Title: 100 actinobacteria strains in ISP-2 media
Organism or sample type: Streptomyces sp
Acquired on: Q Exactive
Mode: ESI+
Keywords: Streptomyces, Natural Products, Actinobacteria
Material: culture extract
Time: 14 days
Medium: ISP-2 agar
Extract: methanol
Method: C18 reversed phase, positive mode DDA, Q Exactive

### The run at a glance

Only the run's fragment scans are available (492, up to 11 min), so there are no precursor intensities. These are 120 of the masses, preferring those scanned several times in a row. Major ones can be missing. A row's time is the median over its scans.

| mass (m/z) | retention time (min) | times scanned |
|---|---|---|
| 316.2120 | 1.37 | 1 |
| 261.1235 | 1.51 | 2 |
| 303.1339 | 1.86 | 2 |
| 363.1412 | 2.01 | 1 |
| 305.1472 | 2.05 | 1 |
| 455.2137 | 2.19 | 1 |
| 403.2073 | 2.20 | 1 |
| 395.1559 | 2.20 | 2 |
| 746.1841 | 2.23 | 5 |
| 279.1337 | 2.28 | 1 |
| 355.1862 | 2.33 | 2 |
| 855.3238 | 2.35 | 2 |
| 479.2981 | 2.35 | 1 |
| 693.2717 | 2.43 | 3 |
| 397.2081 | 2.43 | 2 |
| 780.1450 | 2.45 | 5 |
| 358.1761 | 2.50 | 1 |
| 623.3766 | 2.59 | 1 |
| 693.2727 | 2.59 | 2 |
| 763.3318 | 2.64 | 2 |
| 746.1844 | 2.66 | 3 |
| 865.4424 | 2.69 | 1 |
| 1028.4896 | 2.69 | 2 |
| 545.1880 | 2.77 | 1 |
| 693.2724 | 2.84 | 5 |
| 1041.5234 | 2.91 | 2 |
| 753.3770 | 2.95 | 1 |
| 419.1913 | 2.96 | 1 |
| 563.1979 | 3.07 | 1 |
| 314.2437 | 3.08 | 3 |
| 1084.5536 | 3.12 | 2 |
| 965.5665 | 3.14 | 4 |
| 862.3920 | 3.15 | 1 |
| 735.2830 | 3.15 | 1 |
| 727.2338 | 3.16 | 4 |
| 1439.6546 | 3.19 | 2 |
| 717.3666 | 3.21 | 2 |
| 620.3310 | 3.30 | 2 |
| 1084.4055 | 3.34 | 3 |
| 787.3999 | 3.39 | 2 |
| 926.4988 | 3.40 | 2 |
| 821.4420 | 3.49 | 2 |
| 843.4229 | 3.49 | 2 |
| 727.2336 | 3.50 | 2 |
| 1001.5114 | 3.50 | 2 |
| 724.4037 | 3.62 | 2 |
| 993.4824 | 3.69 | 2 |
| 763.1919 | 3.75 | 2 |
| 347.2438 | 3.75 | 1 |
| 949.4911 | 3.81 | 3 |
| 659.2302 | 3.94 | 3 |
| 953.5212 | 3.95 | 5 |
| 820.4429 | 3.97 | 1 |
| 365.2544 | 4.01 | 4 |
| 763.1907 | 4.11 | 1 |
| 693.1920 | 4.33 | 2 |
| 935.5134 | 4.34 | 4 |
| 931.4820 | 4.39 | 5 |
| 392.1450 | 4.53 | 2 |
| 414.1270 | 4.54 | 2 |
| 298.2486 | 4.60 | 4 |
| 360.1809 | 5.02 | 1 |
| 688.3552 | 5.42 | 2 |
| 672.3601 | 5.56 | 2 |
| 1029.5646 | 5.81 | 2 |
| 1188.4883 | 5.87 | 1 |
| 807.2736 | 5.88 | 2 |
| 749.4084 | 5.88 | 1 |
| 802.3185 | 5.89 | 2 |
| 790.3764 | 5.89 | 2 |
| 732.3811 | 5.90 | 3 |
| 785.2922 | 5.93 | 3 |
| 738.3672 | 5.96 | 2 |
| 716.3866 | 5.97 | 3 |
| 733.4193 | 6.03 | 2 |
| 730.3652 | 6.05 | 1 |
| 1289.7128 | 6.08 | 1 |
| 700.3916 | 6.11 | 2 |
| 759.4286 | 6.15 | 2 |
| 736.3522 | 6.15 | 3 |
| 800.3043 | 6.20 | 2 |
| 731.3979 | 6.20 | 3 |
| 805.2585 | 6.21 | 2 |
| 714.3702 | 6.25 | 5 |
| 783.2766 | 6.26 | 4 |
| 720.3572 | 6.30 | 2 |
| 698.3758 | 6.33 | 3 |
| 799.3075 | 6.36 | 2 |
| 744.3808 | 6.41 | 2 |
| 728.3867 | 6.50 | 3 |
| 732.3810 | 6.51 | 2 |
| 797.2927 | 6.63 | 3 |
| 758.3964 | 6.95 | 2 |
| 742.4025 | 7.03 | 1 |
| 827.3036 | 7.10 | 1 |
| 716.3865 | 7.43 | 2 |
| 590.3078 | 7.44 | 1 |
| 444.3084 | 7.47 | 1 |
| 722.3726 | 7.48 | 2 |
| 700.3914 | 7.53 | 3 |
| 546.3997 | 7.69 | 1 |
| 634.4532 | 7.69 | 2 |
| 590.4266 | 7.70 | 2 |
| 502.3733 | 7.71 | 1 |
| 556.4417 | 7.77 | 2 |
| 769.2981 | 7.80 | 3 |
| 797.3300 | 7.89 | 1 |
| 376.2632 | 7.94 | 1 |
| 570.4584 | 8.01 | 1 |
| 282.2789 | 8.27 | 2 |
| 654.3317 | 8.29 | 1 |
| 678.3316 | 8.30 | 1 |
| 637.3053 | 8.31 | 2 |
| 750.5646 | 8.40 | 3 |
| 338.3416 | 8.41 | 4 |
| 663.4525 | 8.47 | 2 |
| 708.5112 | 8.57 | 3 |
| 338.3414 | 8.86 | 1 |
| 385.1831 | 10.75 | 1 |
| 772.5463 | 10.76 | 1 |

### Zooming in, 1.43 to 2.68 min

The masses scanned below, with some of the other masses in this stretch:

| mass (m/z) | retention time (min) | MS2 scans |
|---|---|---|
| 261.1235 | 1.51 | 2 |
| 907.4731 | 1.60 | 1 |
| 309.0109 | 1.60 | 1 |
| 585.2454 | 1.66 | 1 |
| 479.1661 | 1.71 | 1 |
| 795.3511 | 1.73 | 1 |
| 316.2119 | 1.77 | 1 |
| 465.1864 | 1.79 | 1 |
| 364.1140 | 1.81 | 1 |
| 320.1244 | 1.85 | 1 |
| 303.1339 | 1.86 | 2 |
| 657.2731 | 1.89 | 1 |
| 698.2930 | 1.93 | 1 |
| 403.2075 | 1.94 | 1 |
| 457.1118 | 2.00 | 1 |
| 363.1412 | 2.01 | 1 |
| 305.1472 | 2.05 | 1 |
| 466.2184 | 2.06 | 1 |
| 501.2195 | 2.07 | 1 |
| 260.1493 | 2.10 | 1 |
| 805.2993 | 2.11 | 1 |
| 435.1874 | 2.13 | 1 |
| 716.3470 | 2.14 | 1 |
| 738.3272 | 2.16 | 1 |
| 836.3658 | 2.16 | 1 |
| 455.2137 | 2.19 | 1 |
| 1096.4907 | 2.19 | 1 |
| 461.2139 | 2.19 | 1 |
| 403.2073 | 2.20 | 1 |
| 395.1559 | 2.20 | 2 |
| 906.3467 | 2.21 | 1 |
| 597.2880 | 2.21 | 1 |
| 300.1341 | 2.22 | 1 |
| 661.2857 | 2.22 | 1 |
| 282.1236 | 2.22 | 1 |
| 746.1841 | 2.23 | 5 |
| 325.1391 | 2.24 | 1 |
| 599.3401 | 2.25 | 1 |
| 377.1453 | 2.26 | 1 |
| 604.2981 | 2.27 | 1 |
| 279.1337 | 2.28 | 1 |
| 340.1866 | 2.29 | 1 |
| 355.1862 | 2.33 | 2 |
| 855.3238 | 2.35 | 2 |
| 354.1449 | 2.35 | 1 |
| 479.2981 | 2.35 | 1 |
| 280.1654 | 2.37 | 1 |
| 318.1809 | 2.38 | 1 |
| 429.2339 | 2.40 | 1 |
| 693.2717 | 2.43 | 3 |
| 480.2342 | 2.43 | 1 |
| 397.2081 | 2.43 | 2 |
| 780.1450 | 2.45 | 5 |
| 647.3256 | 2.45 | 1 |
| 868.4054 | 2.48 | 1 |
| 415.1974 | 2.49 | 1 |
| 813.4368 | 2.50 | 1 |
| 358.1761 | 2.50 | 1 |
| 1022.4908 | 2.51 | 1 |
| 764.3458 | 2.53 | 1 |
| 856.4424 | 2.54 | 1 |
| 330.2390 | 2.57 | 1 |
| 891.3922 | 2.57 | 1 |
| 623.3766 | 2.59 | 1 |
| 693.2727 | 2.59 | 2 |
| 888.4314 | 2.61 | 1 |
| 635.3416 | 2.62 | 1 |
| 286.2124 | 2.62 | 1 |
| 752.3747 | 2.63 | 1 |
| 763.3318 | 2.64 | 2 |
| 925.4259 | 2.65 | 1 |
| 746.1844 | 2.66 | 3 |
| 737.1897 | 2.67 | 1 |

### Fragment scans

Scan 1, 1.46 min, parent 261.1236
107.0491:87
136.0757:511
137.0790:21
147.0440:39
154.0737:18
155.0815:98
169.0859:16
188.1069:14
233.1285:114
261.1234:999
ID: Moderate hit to cyclo(tyrosyl-prolyl), c1(O)ccc(CC2N=C(O)C3CCCN3C2=O)cc1; C14H16N2O3 as [M+H]+. The formula is firmer than the structure.
Assigned peaks: 261.1234 C14H17N2O3+ precursor | 233.1285 C13H17N2O2+ loss of CO | 188.1069 C12H14NO+ loss of C2H3NO2 | 155.0815 C7H11N2O2+ | 147.0440 C9H7O2+ | 136.0757 C8H10NO+ | 107.0491 C7H7O+

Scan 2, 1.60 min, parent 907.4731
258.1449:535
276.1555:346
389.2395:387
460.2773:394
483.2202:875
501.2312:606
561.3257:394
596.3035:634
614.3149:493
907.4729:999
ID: Formula: undetermined. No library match.

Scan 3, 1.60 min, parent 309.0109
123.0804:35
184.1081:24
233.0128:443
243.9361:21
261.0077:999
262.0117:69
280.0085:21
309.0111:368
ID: Best ion formula, uncertain: C11H9N4O3S2+. Another ion of the same compound would help confirm this.
Assigned peaks: 309.0111 C11H9N4O3S2+ precursor | 233.0128 C9H5N4O2S+ loss of C2H4OS

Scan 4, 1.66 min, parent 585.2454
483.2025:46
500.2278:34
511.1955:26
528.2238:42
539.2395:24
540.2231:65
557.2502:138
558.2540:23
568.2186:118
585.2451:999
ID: The ion is C31H33N6O6+.
Assigned peaks: 585.2451 C31H33N6O6+ precursor | 568.2186 C31H30N5O6+ loss of NH3 | 557.2502 C30H33N6O5+ loss of CO | 540.2231 C30H30N5O5+ loss of CH3NO | 539.2395 C30H31N6O4+ loss of CH2O2 | 528.2238 C29H30N5O5+ loss of C2H3NO | 511.1955 C29H27N4O5+ loss of C2H6N2O | 500.2278 C28H30N5O4+ loss of C3H3NO2 | 483.2025 C28H27N4O4+

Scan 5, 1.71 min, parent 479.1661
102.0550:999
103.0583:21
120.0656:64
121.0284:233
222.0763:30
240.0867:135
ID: Candidate ion formulas, none certain: C22H27N2O10+ 0.54. If C22H27N2O10+: peaks explained: 240.0867 C11H14NO5+, 121.0284 C7H5O2+, 120.0656 C4H10NO3+, 102.0550 C4H8NO2+. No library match.

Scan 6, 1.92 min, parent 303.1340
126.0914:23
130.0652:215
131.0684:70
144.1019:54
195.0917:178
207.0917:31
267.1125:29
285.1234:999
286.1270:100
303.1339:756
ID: The ion is C16H19N2O4+.
Assigned peaks: 303.1339 C16H19N2O4+ precursor | 285.1234 C16H17N2O3+ loss of H2O | 195.0917 C13H11N2+ | 144.1019 C7H14NO2+ | 130.0652 C9H8N+
Ranked candidates for C16H18N2O4 [M+H]+: Aspergillspin B, OCC(O)C(O)CC(O)c1nccc2c1[nH]c1ccccc12, p=39% | something else, p=61%

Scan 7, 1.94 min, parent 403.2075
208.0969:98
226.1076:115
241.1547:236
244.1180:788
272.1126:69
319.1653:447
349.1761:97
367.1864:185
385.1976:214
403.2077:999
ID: Likely formula C18H30N2O8 ([M+H]+, ion C18H31N2O8+). Likely class: Carboxylic acids and derivatives.
Assigned peaks: 403.2077 C18H31N2O8+ precursor | 385.1976 C18H29N2O7+ loss of H2O | 367.1864 C18H27N2O6+ loss of 2 H2O | 349.1761 C18H25N2O5+ loss of 3 H2O | 319.1653 C17H23N2O4+ | 272.1126 C12H18NO6+ | 244.1180 C11H18NO5+ | 241.1547 C12H21N2O3+ | 226.1076 C11H16NO4+ | 208.0969 C11H14NO3+

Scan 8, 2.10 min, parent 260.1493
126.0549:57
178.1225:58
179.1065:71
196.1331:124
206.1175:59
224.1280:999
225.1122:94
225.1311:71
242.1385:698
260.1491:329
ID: Likely formula C12H21NO5 ([M+H]+, ion C12H22NO5+).
Assigned peaks: 260.1491 C12H22NO5+ precursor | 242.1385 C12H20NO4+ loss of H2O | 225.1122 C12H17O4+ loss of H2O + NH3 | 224.1280 C12H18NO3+ loss of 2 H2O | 206.1175 C12H16NO2+ loss of 3 H2O | 196.1331 C11H18NO2+ loss of CH2O2 + H2O | 179.1065 C11H15O2+ | 178.1225 C11H16NO+ | 126.0549 C6H8NO2+

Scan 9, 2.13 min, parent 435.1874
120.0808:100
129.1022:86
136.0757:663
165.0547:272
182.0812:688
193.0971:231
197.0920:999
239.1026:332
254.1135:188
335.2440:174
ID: Likely formula C20H26N4O7 ([M+H]+, ion C20H27N4O7+).
Assigned peaks: 254.1135 C11H16N3O4+ | 239.1026 C11H15N2O4+ | 197.0920 C9H13N2O3+ | 193.0971 C10H13N2O2+ | 182.0812 C9H12NO3+ | 165.0547 C9H9O3+ | 136.0757 C8H10NO+ | 129.1022 C6H13N2O+ | 120.0808 C8H10N+

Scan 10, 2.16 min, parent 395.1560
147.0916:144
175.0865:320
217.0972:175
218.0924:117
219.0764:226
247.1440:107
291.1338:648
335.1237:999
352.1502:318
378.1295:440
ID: The ion is C17H23N4O7+.
Assigned peaks: 378.1295 C17H20N3O7+ loss of NH3 | 352.1502 C16H22N3O6+ loss of HNCO | 335.1237 C16H19N2O6+ loss of CH4N2O | 291.1338 C15H19N2O4+ | 247.1440 C14H19N2O2+ | 219.0764 C11H11N2O3+ | 218.0924 C11H12N3O2+ | 217.0972 C12H13N2O2+ | 175.0865 C10H11N2O+ | 147.0916 C9H11N2+

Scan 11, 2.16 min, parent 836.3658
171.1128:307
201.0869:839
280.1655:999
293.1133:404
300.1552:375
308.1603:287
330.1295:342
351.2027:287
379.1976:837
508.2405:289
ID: Formula: undetermined. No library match.

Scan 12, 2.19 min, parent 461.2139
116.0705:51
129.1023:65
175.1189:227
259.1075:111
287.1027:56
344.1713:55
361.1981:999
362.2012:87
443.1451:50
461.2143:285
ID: Best ion formula, uncertain: C21H29N6O6+.
Assigned peaks: 461.2143 C21H29N6O6+ precursor | 361.1981 C17H25N6O3+ | 344.1713 C17H22N5O3+ | 287.1027 C15H15N2O4+ | 259.1075 C14H15N2O3+ | 175.1189 C6H15N4O2+ | 129.1023 C6H13N2O+ | 116.0705 C5H10NO2+

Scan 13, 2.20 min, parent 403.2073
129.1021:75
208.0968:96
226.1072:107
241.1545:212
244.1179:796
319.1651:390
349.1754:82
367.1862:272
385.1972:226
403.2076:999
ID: Likely formula C18H30N2O8 ([M+H]+, ion C18H31N2O8+).
Assigned peaks: 403.2076 C18H31N2O8+ precursor | 385.1972 C18H29N2O7+ loss of H2O | 367.1862 C18H27N2O6+ loss of 2 H2O | 349.1754 C18H25N2O5+ loss of 3 H2O | 319.1651 C17H23N2O4+ | 244.1179 C11H18NO5+ | 241.1545 C12H21N2O3+ | 226.1072 C11H16NO4+ | 208.0968 C11H14NO3+ | 129.1021 C6H13N2O+

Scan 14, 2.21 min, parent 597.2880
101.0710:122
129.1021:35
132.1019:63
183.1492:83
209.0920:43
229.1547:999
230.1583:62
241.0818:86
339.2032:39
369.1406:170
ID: Likely formula C26H40N6O10 ([M+H]+, ion C26H41N6O10+).
Assigned peaks: 369.1406 C15H21N4O7+ | 241.0818 C10H13N2O5+ | 229.1547 C11H21N2O3+ | 209.0920 C10H13N2O3+ | 183.1492 C10H19N2O+ | 132.1019 C6H14NO2+ | 101.0710 C4H9N2O+
Ranked candidates for C26H40N6O10 [M+H]+: CCC(C)C(NC(=O)C1CCCN1C(=O)C(CCC(N)=O)NC(=O)C(CCC(=O)O)NC(=O)C1CCC(=O)N1)C(=O)O (in silico), p=11% | CC(C)CC(NC(=O)C1CCCN1C(=O)C(CCC(N)=O)NC(=O)C(CCC(=O)O)NC(=O)C1CCC(=O)N1)C(=O)O (in silico), p=3% | something else, p=86%

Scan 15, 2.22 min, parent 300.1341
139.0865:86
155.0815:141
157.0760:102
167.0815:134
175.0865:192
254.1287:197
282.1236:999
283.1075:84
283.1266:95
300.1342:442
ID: [M+H]+ of C16H17N3O3; a weak lead is O=C1C2CC3(O)c4ccccc4NC3N2C(=O)C2CCCN12 or something close to it.
Assigned peaks: 300.1342 C16H18N3O3+ precursor | 283.1075 C16H15N2O3+ loss of NH3 | 282.1236 C16H16N3O2+ loss of H2O | 254.1287 C15H16N3O+ loss of CH2O2 | 175.0865 C10H11N2O+ | 167.0815 C8H11N2O2+ | 157.0760 C10H9N2+ | 155.0815 C7H11N2O2+ | 139.0865 C7H11N2O+
Ranked candidates for C16H17N3O3 [M+H]+: O=C1C2CC3(O)c4ccccc4NC3N2C(=O)C2CCCN12, p=29% | something else, p=71%

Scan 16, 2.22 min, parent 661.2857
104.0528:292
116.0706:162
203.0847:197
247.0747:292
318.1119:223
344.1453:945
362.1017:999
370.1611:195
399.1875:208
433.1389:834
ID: Low-mass fragments fit 116.0706 C5H10NO2+. Formula: undetermined. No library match.

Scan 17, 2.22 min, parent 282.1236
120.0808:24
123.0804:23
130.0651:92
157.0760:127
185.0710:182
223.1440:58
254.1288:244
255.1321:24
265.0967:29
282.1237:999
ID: Elutes with scan 15, and together they fit one molecule, C16H17N3O3, as [M+H]+ there and [M+H-H2O]+ here. That would make the ion C16H16N3O2+.
Assigned peaks: 282.1237 C16H16N3O2+ precursor | 265.0967 C16H13N2O2+ loss of NH3 | 254.1288 C15H16N3O+ loss of CO | 185.0710 C11H9N2O+ loss of C5H7NO | 157.0760 C10H9N2+ | 130.0651 C9H8N+ | 123.0804 C8H11O+ | 120.0808 C8H10N+

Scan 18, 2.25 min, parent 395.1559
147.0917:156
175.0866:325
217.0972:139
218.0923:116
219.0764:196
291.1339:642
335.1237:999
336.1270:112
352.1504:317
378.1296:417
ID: Likely formula C17H22N4O7 ([M+H]+, ion C17H23N4O7+).
Assigned peaks: 378.1296 C17H20N3O7+ loss of NH3 | 352.1504 C16H22N3O6+ loss of HNCO | 335.1237 C16H19N2O6+ loss of CH4N2O | 291.1339 C15H19N2O4+ | 219.0764 C11H11N2O3+ | 218.0923 C11H12N3O2+ | 217.0972 C12H13N2O2+ | 175.0866 C10H11N2O+ | 147.0917 C9H11N2+
Ranked candidates for C17H22N4O7 [M+H]+: Cc1cc2nc(C(=O)NC(N)=O)c(=O)n(CC(O)C(O)C(O)CO)c2cc1C (in silico), p=11% | something else, p=89%

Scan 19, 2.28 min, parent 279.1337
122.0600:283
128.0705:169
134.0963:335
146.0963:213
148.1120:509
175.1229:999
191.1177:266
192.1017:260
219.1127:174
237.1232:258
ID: Likely formula C14H18N2O4 ([M+H]+, ion C14H19N2O4+).
Assigned peaks: 237.1232 C12H17N2O3+ loss of C2H2O | 219.1127 C12H15N2O2+ loss of C2H4O2 | 192.1017 C11H14NO2+ loss of C3H5NO2 | 191.1177 C11H15N2O+ loss of C3H4O3 | 175.1229 C11H15N2+ | 148.1120 C10H14N+ | 146.0963 C10H12N+ | 134.0963 C9H12N+ | 128.0705 C6H10NO2+ | 122.0600 C7H8NO+

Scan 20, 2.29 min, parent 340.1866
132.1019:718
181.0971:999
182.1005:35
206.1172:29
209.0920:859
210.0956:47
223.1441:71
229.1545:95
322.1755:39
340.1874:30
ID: Likely formula C16H25N3O5 ([M+H]+, ion C16H26N3O5+).
Assigned peaks: 340.1874 C16H26N3O5+ precursor | 229.1545 C11H21N2O3+ | 223.1441 C12H19N2O2+ | 209.0920 C10H13N2O3+ | 181.0971 C9H13N2O2+ | 132.1019 C6H14NO2+
Ranked candidates for C16H25N3O5 [M+H]+: CCC(C)C(NC(=O)C1CCCN1C(=O)C1CCC(=O)N1)C(=O)O (in silico), p=7% | CC(C)CC(NC(=O)C1CCCN1C(=O)C1CCC(=O)N1)C(=O)O (in silico), p=4% | something else, p=89%

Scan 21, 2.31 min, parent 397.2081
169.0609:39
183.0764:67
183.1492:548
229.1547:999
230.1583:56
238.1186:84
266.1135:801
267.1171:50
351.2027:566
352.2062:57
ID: Likely formula C18H28N4O6 ([M+H]+, ion C18H29N4O6+). Likely class: Polypeptides.
Assigned peaks: 351.2027 C17H27N4O4+ loss of CH2O2 | 266.1135 C12H16N3O4+ | 238.1186 C11H16N3O3+ | 229.1547 C11H21N2O3+ | 183.1492 C10H19N2O+ | 183.0764 C8H11N2O3+
Ranked candidates for C18H28N4O6 [M+H]+: CCC(C)C(NC(=O)C1CCCN1C(=O)CNC(=O)C1CCC(=O)N1)C(=O)O (in silico), p=18% | CC(C)CC(NC(=O)C1CCCN1C(=O)CNC(=O)C1CCC(=O)N1)C(=O)O (in silico), p=5% | something else, p=77%

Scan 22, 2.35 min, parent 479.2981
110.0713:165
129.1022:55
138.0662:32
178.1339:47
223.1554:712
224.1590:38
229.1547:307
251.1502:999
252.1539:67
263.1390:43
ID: The ion is C23H39N6O5+. Likely class: Polypeptides.
Assigned peaks: 263.1390 C14H19N2O3+ | 251.1502 C12H19N4O2+ | 229.1547 C11H21N2O3+ | 223.1554 C11H19N4O+ | 178.1339 C10H16N3+ | 129.1022 C6H13N2O+ | 110.0713 C5H8N3+

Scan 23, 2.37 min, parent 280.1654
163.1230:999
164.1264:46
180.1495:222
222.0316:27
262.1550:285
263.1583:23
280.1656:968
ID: Likely formula C14H21N3O3 ([M+H]+, ion C14H22N3O3+).
Assigned peaks: 280.1656 C14H22N3O3+ precursor | 262.1550 C14H20N3O2+ loss of H2O | 180.1495 C10H18N3+ | 163.1230 C10H15N2+

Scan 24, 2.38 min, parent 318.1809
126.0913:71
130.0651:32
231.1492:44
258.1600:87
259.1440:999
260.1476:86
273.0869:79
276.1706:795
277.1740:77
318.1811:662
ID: Likely formula C17H23N3O3 ([M+H]+, ion C17H24N3O3+). Likely class: Carboxylic acids and derivatives.
Assigned peaks: 318.1811 C17H24N3O3+ precursor | 276.1706 C15H22N3O2+ loss of C2H2O | 259.1440 C15H19N2O2+ loss of C2H5NO | 258.1600 C15H20N3O+ loss of C2H4O2 | 231.1492 C14H19N2O+ loss of C3H5NO2 | 126.0913 C7H12NO+
Ranked candidates for C17H23N3O3 [M+H]+: CC(=O)NCCCCC1NC(=O)C(Cc2ccccc2)NC1=O (in silico), p=17% | something else, p=83%

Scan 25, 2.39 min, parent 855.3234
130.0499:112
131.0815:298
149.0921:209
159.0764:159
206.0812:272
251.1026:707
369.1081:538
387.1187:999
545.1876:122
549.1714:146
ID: Best ion formula, uncertain: C40H48N8NaO12+. Another ion of the same compound would help confirm this.
Assigned peaks: 206.0812 C11H12NO3+ | 159.0764 C6H11N2O3+ | 149.0921 C5H13N2O3+ | 131.0815 C5H11N2O2+ | 130.0499 C5H8NO3+

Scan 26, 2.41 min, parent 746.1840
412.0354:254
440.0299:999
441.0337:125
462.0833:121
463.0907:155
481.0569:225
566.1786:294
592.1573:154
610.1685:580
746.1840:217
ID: Formula: undetermined. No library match.

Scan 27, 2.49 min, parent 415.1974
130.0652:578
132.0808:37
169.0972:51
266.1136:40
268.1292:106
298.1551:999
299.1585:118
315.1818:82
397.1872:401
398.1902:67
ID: Likely formula C21H26N4O5 ([M+H]+, ion C21H27N4O5+). Likely class: Carboxylic acids and derivatives.
Assigned peaks: 397.1872 C21H25N4O4+ loss of H2O | 315.1818 C17H23N4O2+ | 298.1551 C17H20N3O2+ | 268.1292 C12H18N3O4+ | 169.0972 C8H13N2O2+ | 130.0652 C9H8N+
Ranked candidates for C21H26N4O5 [M+H]+: O=C(O)CCC(=O)NCCCCC1NC(=O)C(Cc2c[nH]c3ccccc23)NC1=O (in silico), p=18% | something else, p=82%

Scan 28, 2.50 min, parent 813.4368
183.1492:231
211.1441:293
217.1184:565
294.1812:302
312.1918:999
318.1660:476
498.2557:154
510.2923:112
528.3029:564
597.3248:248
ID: Likely formula C36H60N8O13 ([M+H]+, ion C36H61N8O13+).
Assigned peaks: 294.1812 C15H24N3O3+ | 217.1184 C9H17N2O4+ | 211.1441 C11H19N2O2+ | 183.1492 C10H19N2O+

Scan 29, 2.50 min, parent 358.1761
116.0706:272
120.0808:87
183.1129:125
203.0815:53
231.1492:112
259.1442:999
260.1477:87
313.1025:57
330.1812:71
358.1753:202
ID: Best ion formula, uncertain: C19H24N3O4+.
Assigned peaks: 358.1753 C19H24N3O4+ precursor | 330.1812 C18H24N3O3+ loss of CO | 259.1442 C15H19N2O2+ loss of C4H5NO2 | 231.1492 C14H19N2O+ | 203.0815 C11H11N2O2+ | 183.1129 C9H15N2O2+ | 120.0808 C8H10N+ | 116.0706 C5H10NO2+

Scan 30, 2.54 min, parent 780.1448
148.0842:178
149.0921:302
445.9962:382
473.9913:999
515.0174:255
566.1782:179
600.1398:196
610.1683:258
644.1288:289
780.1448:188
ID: Low-mass fragments fit 149.0921 C5H13N2O3+. Formula: undetermined. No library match.

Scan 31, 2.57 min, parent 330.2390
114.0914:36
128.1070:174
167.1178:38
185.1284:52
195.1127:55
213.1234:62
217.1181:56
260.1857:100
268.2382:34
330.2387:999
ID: Best ion formula, uncertain: C16H32N3O4+.
Assigned peaks: 330.2387 C16H32N3O4+ precursor | 268.2382 C15H30N3O+ loss of CH2O3 | 260.1857 C13H26NO4+ loss of C3H6N2 | 217.1181 C9H17N2O4+ | 213.1234 C10H17N2O3+ | 185.1284 C9H17N2O2+ | 167.1178 C9H15N2O+ | 128.1070 C7H14NO+ | 114.0914 C6H12NO+

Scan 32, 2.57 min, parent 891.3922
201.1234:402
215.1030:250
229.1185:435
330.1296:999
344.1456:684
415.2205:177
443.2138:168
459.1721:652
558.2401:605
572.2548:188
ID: Formula: undetermined. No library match.

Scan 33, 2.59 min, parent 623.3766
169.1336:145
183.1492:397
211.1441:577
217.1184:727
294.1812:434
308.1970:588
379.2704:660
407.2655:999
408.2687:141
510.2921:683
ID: Best ion formula, uncertain: C30H51N6O8+.
Assigned peaks: 510.2921 C24H40N5O7+ | 308.1970 C16H26N3O3+ | 294.1812 C15H24N3O3+ | 217.1184 C9H17N2O4+ | 211.1441 C11H19N2O2+ | 183.1492 C10H19N2O+ | 169.1336 C9H17N2O+

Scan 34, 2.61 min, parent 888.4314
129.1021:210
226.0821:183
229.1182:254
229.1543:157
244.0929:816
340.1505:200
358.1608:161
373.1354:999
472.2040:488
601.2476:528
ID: Formula: undetermined. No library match.

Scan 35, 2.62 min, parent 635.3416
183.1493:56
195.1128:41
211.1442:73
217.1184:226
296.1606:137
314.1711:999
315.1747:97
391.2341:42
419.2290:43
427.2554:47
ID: Likely formula C30H46N6O9 ([M+H]+, ion C30H47N6O9+). Likely class: Polypeptides.
Assigned peaks: 427.2554 C20H35N4O6+ | 314.1711 C14H24N3O5+ | 296.1606 C14H22N3O4+ | 211.1442 C11H19N2O2+ | 195.1128 C10H15N2O2+ | 183.1493 C10H19N2O+
Ranked candidates for C30H46N6O9 [M+H]+: CC(C)CC(NC(=O)C1CCCN1C(=O)C1CCC(=O)N1)C(=O)N1CCCC1C(=O)N1CCCC1C(=O)NC(C(=O)O)C(C)O (in silico), p=13% | CCC(C)C(NC(=O)C1CCCN1C(=O)C1CCC(=O)N1)C(=O)N1CCCC1C(=O)N1CCCC1C(=O)NC(C(=O)O)C(C)O (in silico), p=3% | something else, p=84%

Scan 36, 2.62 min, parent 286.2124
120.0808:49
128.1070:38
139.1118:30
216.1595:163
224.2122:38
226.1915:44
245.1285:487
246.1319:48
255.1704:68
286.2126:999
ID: Mass differences fit CH5N to 255.1704. Low-mass fragments fit 139.1118 C9H15O+, 120.0808 C8H10N+. Formula: undetermined. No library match.

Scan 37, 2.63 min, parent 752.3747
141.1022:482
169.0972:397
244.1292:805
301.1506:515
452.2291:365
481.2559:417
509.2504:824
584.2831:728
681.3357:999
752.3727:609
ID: Formula: undetermined. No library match.

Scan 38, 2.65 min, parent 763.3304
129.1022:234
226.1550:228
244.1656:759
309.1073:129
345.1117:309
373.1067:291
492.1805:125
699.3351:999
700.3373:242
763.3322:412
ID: Best ion formula, uncertain: C35H51N6O11S+.
Assigned peaks: 763.3322 C35H51N6O11S+ precursor | 492.1805 C23H30N3O7S+ | 244.1656 C11H22N3O3+ | 226.1550 C11H20N3O2+ | 129.1022 C6H13N2O+

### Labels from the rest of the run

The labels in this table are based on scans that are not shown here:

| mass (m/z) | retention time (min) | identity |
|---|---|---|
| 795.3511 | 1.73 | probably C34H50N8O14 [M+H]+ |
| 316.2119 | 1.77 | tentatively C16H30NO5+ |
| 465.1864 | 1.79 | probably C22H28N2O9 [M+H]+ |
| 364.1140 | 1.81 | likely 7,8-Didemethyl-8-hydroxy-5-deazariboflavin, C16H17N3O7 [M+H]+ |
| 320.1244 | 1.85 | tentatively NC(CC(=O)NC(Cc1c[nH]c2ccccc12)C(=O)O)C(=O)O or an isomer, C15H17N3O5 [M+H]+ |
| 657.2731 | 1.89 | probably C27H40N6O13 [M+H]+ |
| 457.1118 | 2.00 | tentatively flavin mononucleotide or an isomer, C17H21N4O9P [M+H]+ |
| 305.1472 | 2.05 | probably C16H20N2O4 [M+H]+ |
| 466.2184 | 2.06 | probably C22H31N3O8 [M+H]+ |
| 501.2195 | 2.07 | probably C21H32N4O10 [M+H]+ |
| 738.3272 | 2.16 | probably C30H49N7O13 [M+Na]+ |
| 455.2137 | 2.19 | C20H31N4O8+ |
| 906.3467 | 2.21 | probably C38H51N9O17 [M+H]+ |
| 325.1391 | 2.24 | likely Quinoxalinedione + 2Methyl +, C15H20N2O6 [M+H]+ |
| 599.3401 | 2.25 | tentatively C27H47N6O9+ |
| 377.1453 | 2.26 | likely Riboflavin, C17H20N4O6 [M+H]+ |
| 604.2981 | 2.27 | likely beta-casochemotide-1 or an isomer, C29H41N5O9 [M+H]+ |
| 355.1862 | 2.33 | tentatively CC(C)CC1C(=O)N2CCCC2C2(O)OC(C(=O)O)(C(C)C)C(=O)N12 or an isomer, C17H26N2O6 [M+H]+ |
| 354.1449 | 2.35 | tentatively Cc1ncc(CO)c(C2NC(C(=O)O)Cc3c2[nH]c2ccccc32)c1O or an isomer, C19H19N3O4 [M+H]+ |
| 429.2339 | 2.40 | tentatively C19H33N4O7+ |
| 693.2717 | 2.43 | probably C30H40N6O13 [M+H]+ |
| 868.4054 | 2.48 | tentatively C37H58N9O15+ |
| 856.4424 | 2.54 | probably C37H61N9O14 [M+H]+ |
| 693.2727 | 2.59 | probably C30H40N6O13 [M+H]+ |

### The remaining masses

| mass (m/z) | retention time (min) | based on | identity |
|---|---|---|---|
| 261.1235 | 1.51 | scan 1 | tentatively cyclo(tyrosyl-prolyl) or an isomer, C14H16N2O3 [M+H]+ |
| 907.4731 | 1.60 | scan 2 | no label |
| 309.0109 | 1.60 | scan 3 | tentatively C11H9N4O3S2+ |
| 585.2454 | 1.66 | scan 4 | C31H33N6O6+ |
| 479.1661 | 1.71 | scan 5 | no label |
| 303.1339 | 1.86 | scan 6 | C16H19N2O4+ |
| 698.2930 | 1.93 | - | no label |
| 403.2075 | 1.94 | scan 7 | probably C18H30N2O8 [M+H]+ |
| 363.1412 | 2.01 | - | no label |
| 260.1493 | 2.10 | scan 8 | probably C12H21NO5 [M+H]+ |
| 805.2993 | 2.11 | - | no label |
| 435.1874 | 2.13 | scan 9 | probably C20H26N4O7 [M+H]+ |
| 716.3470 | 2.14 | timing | probably [M+H]+ of the molecule that gives 738.3272 (C30H49N7O13) |
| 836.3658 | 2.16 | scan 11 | no label |
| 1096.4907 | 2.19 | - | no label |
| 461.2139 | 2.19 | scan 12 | tentatively C21H29N6O6+ |
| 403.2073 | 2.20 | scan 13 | probably C18H30N2O8 [M+H]+ |
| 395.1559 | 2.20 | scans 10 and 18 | probably C17H22N4O7 [M+H]+ |
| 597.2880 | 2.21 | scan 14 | probably C26H40N6O10 [M+H]+ |
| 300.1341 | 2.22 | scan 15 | tentatively O=C1C2CC3(O)c4ccccc4NC3N2C(=O)C2CCCN12 or an isomer, C16H17N3O3 [M+H]+ |
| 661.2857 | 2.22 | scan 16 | no label |
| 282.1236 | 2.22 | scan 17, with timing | probably [M+H-H2O]+ of the molecule that gives 300.1341 (tentatively O=C1C2CC3(O)c4ccccc4NC3N2C(=O)C2CCCN12 or an isomer) |
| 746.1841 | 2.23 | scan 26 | no label |
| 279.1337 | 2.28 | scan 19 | probably C14H18N2O4 [M+H]+ |
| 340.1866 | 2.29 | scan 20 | probably C16H25N3O5 [M+H]+ |
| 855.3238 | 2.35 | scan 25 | tentatively C40H48N8NaO12+ |
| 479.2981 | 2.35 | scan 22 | C23H39N6O5+ |
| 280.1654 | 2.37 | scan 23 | probably C14H21N3O3 [M+H]+ |
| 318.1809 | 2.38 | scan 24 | probably C17H23N3O3 [M+H]+ |
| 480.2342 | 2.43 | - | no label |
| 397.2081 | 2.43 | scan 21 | probably C18H28N4O6 [M+H]+ |
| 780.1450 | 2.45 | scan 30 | no label |
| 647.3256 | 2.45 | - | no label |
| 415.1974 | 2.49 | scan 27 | probably C21H26N4O5 [M+H]+ |
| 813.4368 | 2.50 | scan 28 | probably C36H60N8O13 [M+H]+ |
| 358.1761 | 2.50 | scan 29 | tentatively C19H24N3O4+ |
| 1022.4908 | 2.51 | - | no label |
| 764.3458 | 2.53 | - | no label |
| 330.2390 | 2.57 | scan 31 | tentatively C16H32N3O4+ |
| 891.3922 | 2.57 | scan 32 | no label |
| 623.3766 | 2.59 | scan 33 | tentatively C30H51N6O8+ |
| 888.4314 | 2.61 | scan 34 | no label |
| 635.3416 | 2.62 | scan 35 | probably C30H46N6O9 [M+H]+ |
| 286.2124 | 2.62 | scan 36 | no label |
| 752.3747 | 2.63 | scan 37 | no label |
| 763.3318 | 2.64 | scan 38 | tentatively C35H51N6O11S+ |
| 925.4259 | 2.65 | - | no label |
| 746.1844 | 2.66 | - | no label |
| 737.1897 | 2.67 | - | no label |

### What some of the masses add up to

- At 2.16 min, 2 masses probably come from one molecule, C30H49N7O13: 738.3272 [M+Na]+ and 716.3470 [M+H]+.
- At 2.22 min, 2 masses probably come from one molecule, tentatively O=C1C2CC3(O)c4ccccc4NC3N2C(=O)C2CCCN12 or an isomer (C16H17N3O3): 300.1341 [M+H]+ and 282.1236 [M+H-H2O]+.